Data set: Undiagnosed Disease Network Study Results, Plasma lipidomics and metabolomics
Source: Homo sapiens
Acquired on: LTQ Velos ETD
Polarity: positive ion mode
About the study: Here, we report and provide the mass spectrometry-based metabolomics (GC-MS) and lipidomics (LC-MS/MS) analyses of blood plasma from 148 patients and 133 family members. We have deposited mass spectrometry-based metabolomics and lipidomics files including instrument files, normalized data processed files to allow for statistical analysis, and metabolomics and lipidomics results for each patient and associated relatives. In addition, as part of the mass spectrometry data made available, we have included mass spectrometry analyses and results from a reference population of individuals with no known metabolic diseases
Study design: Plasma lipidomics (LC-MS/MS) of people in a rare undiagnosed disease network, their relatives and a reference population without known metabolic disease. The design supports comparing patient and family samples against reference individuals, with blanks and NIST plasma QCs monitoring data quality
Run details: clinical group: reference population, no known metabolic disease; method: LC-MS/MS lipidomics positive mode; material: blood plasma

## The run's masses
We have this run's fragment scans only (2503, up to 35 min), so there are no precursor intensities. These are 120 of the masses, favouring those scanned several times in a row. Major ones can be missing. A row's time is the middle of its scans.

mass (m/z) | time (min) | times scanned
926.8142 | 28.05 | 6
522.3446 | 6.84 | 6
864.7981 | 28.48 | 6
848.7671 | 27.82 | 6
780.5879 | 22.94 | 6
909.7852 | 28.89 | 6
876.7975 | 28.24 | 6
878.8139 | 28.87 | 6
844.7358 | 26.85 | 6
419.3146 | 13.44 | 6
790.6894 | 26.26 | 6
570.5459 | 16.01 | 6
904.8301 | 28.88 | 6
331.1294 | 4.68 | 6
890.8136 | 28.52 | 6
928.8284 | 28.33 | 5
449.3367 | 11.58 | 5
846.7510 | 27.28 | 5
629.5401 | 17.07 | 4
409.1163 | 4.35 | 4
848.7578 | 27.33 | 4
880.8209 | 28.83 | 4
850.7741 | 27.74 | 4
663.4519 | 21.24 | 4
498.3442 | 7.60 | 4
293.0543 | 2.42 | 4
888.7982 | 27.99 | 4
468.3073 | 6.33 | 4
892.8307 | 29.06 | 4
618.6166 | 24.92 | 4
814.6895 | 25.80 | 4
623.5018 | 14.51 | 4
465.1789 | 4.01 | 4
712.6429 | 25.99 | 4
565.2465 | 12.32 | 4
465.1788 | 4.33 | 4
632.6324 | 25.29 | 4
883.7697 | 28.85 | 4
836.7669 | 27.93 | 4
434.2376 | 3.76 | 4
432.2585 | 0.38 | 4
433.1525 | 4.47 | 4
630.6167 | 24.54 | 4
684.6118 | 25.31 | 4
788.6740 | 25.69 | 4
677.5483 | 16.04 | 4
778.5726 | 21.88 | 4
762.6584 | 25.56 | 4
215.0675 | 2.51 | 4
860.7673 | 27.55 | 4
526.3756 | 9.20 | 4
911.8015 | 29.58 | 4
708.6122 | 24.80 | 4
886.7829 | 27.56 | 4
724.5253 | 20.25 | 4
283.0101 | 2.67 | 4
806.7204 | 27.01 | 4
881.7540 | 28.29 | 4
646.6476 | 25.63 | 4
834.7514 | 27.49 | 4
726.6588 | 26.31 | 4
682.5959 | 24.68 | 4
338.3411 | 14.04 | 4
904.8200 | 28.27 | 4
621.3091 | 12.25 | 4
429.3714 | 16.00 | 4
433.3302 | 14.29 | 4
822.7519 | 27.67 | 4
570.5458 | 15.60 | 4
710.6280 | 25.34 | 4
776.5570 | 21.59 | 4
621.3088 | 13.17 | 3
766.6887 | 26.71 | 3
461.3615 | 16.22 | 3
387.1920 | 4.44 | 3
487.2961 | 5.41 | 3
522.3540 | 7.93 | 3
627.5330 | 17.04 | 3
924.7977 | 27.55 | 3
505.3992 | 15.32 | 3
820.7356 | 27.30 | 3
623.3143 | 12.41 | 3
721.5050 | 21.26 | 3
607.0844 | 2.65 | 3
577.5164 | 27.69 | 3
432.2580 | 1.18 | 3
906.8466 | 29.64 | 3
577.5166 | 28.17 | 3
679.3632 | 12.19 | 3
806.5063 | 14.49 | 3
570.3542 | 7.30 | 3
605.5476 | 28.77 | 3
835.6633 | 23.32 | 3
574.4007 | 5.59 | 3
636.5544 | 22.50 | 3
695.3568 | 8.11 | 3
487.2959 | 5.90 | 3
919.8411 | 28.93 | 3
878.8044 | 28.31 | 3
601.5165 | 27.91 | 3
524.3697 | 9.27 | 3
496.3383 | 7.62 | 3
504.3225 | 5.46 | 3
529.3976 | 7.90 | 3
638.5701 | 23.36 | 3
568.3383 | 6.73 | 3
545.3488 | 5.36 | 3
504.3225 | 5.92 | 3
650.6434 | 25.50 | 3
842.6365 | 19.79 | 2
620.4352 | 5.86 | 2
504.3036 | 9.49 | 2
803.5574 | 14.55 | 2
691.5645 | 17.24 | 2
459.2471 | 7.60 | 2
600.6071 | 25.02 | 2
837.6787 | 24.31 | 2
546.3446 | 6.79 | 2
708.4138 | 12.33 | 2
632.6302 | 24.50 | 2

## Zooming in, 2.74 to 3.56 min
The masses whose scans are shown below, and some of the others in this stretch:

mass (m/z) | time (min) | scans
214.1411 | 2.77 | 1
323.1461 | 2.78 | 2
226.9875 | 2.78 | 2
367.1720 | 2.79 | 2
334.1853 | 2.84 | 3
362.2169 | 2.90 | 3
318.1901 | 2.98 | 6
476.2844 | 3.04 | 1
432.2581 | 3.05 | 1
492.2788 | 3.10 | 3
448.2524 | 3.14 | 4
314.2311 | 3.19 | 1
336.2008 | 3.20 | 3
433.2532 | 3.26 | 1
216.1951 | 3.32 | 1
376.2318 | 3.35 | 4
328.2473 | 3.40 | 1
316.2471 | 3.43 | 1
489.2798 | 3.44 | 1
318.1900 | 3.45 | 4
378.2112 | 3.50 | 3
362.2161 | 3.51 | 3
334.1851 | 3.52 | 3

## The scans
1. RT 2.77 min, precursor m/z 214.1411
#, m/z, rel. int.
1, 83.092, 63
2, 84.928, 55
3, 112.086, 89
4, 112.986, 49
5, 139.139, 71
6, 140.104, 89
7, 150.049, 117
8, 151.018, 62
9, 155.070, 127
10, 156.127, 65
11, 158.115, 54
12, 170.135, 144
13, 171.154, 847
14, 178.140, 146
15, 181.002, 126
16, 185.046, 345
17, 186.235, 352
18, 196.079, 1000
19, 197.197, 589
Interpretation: Unassigned.

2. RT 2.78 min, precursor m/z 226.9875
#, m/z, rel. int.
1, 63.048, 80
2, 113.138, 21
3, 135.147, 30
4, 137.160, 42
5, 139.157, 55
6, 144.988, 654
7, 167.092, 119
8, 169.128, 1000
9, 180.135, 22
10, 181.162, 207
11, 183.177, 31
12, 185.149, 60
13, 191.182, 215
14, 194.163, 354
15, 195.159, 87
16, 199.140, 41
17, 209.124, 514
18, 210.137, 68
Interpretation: Probably not a sample metabolite as such: salt cluster ion, C4H7O5Na4+. A better scan would help confirm this.

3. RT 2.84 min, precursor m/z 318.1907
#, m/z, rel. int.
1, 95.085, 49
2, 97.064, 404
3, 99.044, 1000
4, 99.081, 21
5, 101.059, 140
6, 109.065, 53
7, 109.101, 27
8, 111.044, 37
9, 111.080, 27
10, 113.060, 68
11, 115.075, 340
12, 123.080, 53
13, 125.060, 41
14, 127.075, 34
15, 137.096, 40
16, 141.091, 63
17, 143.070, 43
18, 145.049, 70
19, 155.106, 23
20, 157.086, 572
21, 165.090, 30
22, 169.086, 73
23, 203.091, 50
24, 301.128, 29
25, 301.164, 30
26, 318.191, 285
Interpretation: Ion formula C15H28NO6+; adduct and structure open.
Annotated peaks: 318.191 C15H28NO6+ (precursor) | 203.091 C9H15O5+ | 169.086 C9H13O3+ | 157.086 C8H13O3+ | 145.049 C6H9O4+ | 143.070 C7H11O3+ | 141.091 C8H13O2+ | 137.096 C9H13O+ | 125.060 C7H9O2+ | 123.080 C8H11O+ | 115.075 C6H11O2+ | 113.060 C6H9O2+ | 109.065 C7H9O+ | 101.059 C5H9O2+ | 99.044 C5H7O2+ | 97.064 C6H9O+ | 95.085 C7H11+

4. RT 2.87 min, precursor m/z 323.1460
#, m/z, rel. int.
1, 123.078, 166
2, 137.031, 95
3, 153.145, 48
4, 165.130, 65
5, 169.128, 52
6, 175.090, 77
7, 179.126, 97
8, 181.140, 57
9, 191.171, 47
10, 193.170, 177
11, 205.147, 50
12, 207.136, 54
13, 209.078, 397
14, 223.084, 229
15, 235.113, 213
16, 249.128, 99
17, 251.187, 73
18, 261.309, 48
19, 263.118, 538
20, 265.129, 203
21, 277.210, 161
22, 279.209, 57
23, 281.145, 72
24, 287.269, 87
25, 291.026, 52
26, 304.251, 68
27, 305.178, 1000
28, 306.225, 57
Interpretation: Ion formula probably C15H24NaO6+. A better scan would help confirm this.

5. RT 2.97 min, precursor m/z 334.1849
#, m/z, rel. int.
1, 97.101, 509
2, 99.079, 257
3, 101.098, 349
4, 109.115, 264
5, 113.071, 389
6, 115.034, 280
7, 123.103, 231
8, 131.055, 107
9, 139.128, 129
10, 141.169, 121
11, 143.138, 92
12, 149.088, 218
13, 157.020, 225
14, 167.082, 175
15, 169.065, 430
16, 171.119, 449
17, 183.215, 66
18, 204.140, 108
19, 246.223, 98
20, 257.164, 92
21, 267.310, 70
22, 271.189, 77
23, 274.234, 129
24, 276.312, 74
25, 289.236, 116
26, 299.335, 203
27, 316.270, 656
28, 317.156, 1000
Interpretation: Ion formula C15H28NO7+; adduct and structure open. A better scan would help confirm this.

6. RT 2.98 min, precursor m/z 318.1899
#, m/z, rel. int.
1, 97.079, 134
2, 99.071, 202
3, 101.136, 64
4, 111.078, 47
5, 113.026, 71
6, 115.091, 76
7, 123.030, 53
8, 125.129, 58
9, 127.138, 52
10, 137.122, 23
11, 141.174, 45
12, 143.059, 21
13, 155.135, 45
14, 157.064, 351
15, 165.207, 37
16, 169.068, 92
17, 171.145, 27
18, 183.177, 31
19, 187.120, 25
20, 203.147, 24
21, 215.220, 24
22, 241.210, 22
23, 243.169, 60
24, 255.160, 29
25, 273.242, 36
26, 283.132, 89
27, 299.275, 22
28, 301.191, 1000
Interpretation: Ion formula C15H28NO6+; adduct and structure open. A better scan would help confirm this.

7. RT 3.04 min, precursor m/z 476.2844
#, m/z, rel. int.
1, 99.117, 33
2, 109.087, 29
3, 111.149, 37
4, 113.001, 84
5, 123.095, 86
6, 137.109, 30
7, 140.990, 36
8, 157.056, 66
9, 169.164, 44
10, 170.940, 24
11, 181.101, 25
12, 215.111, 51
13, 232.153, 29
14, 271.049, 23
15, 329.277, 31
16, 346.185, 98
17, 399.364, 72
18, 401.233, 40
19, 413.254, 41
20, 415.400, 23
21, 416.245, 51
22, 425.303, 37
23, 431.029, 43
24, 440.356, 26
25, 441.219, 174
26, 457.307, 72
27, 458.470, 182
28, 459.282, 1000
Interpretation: Ion formula probably C23H42NO9+. A better scan would help confirm this.
Annotated peaks: 459.282 C23H41NO8+• | 413.254 C22H37O7+ | 346.185 C16H28NO7+

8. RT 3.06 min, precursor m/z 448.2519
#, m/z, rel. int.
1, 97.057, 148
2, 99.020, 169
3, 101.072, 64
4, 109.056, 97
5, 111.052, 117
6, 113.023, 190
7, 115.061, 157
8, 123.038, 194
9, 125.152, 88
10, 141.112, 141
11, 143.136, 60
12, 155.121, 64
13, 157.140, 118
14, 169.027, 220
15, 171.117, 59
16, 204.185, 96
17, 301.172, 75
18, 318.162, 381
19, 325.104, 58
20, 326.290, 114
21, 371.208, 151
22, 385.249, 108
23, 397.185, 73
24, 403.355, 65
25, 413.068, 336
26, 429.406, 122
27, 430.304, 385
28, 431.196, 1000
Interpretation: Low-mass fragments fit 171.117 C13H15+, 113.023 C5H5O3+.

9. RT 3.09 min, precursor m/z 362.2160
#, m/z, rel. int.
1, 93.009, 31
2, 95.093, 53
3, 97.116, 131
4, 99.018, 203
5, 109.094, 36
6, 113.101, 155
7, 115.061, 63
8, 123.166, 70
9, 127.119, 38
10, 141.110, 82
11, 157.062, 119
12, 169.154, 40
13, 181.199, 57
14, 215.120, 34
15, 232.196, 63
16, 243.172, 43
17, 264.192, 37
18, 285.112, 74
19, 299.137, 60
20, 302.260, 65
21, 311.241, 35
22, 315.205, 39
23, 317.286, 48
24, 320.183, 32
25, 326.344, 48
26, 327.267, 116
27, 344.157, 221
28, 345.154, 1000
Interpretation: Ion formula C17H32NO7+; adduct and structure open. A better scan would help confirm this. Some main peaks are unassigned, so the spectrum may be mixed.

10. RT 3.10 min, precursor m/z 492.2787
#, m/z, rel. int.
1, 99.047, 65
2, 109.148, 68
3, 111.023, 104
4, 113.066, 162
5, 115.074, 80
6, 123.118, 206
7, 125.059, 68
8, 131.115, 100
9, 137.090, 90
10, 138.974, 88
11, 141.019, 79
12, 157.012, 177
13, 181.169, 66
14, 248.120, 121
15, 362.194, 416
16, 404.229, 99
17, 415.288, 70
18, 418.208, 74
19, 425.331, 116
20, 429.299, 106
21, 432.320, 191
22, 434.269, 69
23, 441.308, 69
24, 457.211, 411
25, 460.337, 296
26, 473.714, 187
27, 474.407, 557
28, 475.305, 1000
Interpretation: Ion formula C23H42NO10+; adduct and structure open. A better scan would help confirm this.

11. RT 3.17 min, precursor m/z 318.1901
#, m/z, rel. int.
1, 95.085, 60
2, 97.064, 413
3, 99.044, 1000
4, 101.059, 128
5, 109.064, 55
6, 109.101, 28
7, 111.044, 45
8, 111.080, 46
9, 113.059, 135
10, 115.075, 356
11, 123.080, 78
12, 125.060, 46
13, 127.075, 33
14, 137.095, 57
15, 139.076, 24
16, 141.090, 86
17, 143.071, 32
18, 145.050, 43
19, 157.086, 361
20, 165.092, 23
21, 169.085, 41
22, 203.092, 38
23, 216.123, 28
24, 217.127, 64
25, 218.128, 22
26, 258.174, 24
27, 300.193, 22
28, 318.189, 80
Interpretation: Likely formula C15H24O6 ([M+NH4]+, ion C15H28NO6+).
Annotated peaks: 318.189 C15H28NO6+ (precursor) | 169.085 C9H13O3+ | 157.086 C8H13O3+ | 145.050 C6H9O4+ | 141.090 C8H13O2+ | 137.095 C9H13O+ | 125.060 C7H9O2+ | 123.080 C8H11O+ | 115.075 C6H11O2+ | 113.059 C6H9O2+ | 111.080 C7H11O+ | 111.044 C6H7O2+ | 109.064 C7H9O+ | 101.059 C5H9O2+ | 99.044 C5H7O2+ | 97.064 C6H9O+ | 95.085 C7H11+

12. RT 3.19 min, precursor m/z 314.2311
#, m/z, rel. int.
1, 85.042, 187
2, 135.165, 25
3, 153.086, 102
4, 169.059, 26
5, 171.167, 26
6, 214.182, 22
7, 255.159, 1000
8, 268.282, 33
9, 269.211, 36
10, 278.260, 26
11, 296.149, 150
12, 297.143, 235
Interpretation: Ion formula probably C17H32NO4+.
Annotated peaks: 255.159 C14H23O4+

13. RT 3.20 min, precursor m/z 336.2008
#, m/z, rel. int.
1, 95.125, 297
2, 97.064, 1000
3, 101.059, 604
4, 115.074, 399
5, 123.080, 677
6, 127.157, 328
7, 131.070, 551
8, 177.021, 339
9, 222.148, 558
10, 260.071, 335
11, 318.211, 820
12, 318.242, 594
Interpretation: Ion formula C15H30NO7+; adduct and structure open. This ion alone may not settle the call.
Annotated peaks: 222.148 C13H20NO2+ | 131.070 C6H11O3+ | 123.080 C8H11O+ | 115.074 C6H11O2+ | 101.059 C5H9O2+ | 97.064 C6H9O+

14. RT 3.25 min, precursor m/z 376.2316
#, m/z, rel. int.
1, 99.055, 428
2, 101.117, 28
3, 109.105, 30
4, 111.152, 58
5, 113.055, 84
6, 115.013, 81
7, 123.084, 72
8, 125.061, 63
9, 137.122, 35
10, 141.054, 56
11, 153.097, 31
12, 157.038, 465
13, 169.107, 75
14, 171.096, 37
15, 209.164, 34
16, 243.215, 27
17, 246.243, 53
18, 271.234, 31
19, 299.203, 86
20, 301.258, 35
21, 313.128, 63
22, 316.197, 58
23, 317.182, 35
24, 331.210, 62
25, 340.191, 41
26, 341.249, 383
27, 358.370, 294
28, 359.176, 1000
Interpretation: Ion formula C18H34NO7+; adduct and structure open. A better scan would help confirm this. Some main peaks are unassigned, so the spectrum may be mixed.

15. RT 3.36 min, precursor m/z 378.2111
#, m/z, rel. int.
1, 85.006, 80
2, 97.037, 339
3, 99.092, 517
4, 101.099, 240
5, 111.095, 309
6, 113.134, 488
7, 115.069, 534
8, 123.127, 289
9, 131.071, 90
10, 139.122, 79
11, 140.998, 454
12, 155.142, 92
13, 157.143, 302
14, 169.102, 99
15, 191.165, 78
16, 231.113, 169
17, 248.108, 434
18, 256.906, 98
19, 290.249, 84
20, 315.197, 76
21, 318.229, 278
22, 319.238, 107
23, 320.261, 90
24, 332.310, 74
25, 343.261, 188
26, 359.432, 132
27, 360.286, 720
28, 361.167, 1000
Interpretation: Low-mass fragments fit 139.122 C8H15N2+, 131.071 C6H11O3+.

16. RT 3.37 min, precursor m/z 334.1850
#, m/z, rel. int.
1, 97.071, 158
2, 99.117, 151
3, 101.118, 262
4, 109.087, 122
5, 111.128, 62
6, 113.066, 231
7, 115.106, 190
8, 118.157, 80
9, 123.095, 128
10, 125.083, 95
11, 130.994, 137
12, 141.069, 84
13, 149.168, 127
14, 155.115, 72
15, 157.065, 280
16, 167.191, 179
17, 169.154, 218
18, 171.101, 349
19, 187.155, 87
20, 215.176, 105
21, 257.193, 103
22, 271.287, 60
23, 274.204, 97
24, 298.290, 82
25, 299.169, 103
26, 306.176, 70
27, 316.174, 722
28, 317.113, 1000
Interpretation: Ion formula C15H28NO7+; adduct and structure open. A better scan would help confirm this.

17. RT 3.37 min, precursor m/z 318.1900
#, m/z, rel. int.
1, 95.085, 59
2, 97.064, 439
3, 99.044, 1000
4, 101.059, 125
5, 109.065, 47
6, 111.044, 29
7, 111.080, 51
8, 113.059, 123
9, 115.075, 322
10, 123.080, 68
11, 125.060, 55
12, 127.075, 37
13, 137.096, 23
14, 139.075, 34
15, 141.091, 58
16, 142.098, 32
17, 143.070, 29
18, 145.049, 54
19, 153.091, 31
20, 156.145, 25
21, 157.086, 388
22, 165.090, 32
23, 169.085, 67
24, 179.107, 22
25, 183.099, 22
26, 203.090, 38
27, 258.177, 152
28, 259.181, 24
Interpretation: Likely formula C15H24O6 ([M+NH4]+, ion C15H28NO6+).
Annotated peaks: 169.085 C9H13O3+ | 157.086 C8H13O3+ | 145.049 C6H9O4+ | 141.091 C8H13O2+ | 125.060 C7H9O2+ | 123.080 C8H11O+ | 115.075 C6H11O2+ | 113.059 C6H9O2+ | 111.080 C7H11O+ | 109.065 C7H9O+ | 101.059 C5H9O2+ | 99.044 C5H7O2+ | 97.064 C6H9O+ | 95.085 C7H11+

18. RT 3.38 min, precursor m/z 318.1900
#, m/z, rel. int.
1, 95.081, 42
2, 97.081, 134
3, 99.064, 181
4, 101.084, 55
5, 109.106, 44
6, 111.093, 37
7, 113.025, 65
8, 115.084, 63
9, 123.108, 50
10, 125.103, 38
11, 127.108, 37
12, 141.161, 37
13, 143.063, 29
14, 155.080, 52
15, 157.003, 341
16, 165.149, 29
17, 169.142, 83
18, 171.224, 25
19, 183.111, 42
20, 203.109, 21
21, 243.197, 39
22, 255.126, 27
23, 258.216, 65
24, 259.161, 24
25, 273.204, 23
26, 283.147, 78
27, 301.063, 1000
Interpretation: Ion formula C15H28NO6+; adduct and structure open. A better scan would help confirm this. Some main peaks are unassigned, so the spectrum may be mixed.

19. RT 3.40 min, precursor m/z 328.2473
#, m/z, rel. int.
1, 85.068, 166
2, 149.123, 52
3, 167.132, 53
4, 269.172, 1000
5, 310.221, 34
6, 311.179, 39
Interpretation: Ion formula probably C18H34NO4+.

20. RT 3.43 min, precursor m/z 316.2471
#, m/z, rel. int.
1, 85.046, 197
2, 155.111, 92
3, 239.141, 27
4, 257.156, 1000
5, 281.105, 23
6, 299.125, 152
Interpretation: Ion formula probably C17H34NO4+. A better scan would help confirm this.

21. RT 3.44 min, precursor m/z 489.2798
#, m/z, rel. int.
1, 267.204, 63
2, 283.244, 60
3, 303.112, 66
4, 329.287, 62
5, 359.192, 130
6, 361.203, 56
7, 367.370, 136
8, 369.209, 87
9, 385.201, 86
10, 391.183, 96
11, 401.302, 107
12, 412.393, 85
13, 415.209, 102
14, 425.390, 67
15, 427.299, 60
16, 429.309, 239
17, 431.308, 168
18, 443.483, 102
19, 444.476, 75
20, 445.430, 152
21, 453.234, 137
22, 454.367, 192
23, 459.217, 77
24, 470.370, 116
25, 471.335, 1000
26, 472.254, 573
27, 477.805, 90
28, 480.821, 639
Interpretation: Ion formula probably C26H42NaO7+. A better scan would help confirm this.

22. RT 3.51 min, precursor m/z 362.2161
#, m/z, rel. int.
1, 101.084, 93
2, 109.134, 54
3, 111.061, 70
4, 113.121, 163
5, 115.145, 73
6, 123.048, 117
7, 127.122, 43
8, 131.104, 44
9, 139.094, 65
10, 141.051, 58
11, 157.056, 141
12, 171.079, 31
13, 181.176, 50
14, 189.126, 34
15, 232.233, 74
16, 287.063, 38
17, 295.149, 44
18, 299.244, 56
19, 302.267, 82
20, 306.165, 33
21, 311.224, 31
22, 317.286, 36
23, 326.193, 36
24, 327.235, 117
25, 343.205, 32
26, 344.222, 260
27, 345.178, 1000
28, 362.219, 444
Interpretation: Ion formula C17H32NO7+; adduct and structure open. A better scan would help confirm this.

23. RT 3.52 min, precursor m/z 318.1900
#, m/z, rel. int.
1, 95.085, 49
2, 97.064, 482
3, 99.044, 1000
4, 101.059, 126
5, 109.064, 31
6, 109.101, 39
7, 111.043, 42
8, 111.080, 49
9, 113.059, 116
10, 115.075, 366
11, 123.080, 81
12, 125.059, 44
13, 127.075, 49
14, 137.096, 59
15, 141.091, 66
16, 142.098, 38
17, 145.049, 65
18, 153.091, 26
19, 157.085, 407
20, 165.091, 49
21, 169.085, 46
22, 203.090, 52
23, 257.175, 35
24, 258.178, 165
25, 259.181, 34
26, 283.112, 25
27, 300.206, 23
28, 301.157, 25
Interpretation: Likely formula C15H24O6 ([M+NH4]+, ion C15H28NO6+).
Annotated peaks: 203.090 C9H15O5+ | 169.085 C9H13O3+ | 165.091 C10H13O2+ | 157.085 C8H13O3+ | 145.049 C6H9O4+ | 141.091 C8H13O2+ | 137.096 C9H13O+ | 127.075 C7H11O2+ | 125.059 C7H9O2+ | 123.080 C8H11O+ | 115.075 C6H11O2+ | 113.059 C6H9O2+ | 111.080 C7H11O+ | 111.043 C6H7O2+ | 101.059 C5H9O2+ | 99.044 C5H7O2+ | 97.064 C6H9O+ | 95.085 C7H11+

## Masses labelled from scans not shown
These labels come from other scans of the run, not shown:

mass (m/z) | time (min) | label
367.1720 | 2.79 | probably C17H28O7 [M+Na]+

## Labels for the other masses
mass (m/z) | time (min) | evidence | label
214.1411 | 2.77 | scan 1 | unassigned
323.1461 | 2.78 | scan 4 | tentatively C15H24NaO6+
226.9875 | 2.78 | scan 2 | probably a salt cluster ion
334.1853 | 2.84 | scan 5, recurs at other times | probably C15H28NO7+ (perhaps background, or a peak's tail)
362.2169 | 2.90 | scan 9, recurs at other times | probably C17H32NO7+ (the spectrum may be mixed) (perhaps background, or a peak's tail)
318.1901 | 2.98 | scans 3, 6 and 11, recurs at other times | probably C15H24O6 [M+NH4]+ (perhaps background, or a peak's tail)
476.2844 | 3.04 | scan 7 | tentatively C23H42NO9+
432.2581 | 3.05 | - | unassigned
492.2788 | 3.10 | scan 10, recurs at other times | probably C23H42NO10+ (perhaps background, or a peak's tail)
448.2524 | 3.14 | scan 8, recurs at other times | unassigned (perhaps background, or a peak's tail)
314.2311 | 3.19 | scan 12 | tentatively C17H32NO4+
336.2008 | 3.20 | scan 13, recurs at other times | probably C15H30NO7+ (perhaps background, or a peak's tail)
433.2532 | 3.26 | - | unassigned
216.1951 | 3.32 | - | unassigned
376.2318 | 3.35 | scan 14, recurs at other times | probably C18H34NO7+ (the spectrum may be mixed) (perhaps background, or a peak's tail)
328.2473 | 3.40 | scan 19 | tentatively C18H34NO4+
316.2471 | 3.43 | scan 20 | tentatively C17H34NO4+
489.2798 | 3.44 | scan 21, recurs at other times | tentatively C26H42NaO7+ (perhaps background, or a peak's tail)
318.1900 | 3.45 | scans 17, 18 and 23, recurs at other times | probably C15H24O6 [M+NH4]+ (perhaps background, or a peak's tail)
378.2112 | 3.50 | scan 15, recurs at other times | unassigned (perhaps background, or a peak's tail)
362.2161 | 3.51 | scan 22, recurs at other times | probably C17H32NO7+ (perhaps background, or a peak's tail)
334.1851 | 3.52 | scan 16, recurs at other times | probably C15H28NO7+ (perhaps background, or a peak's tail)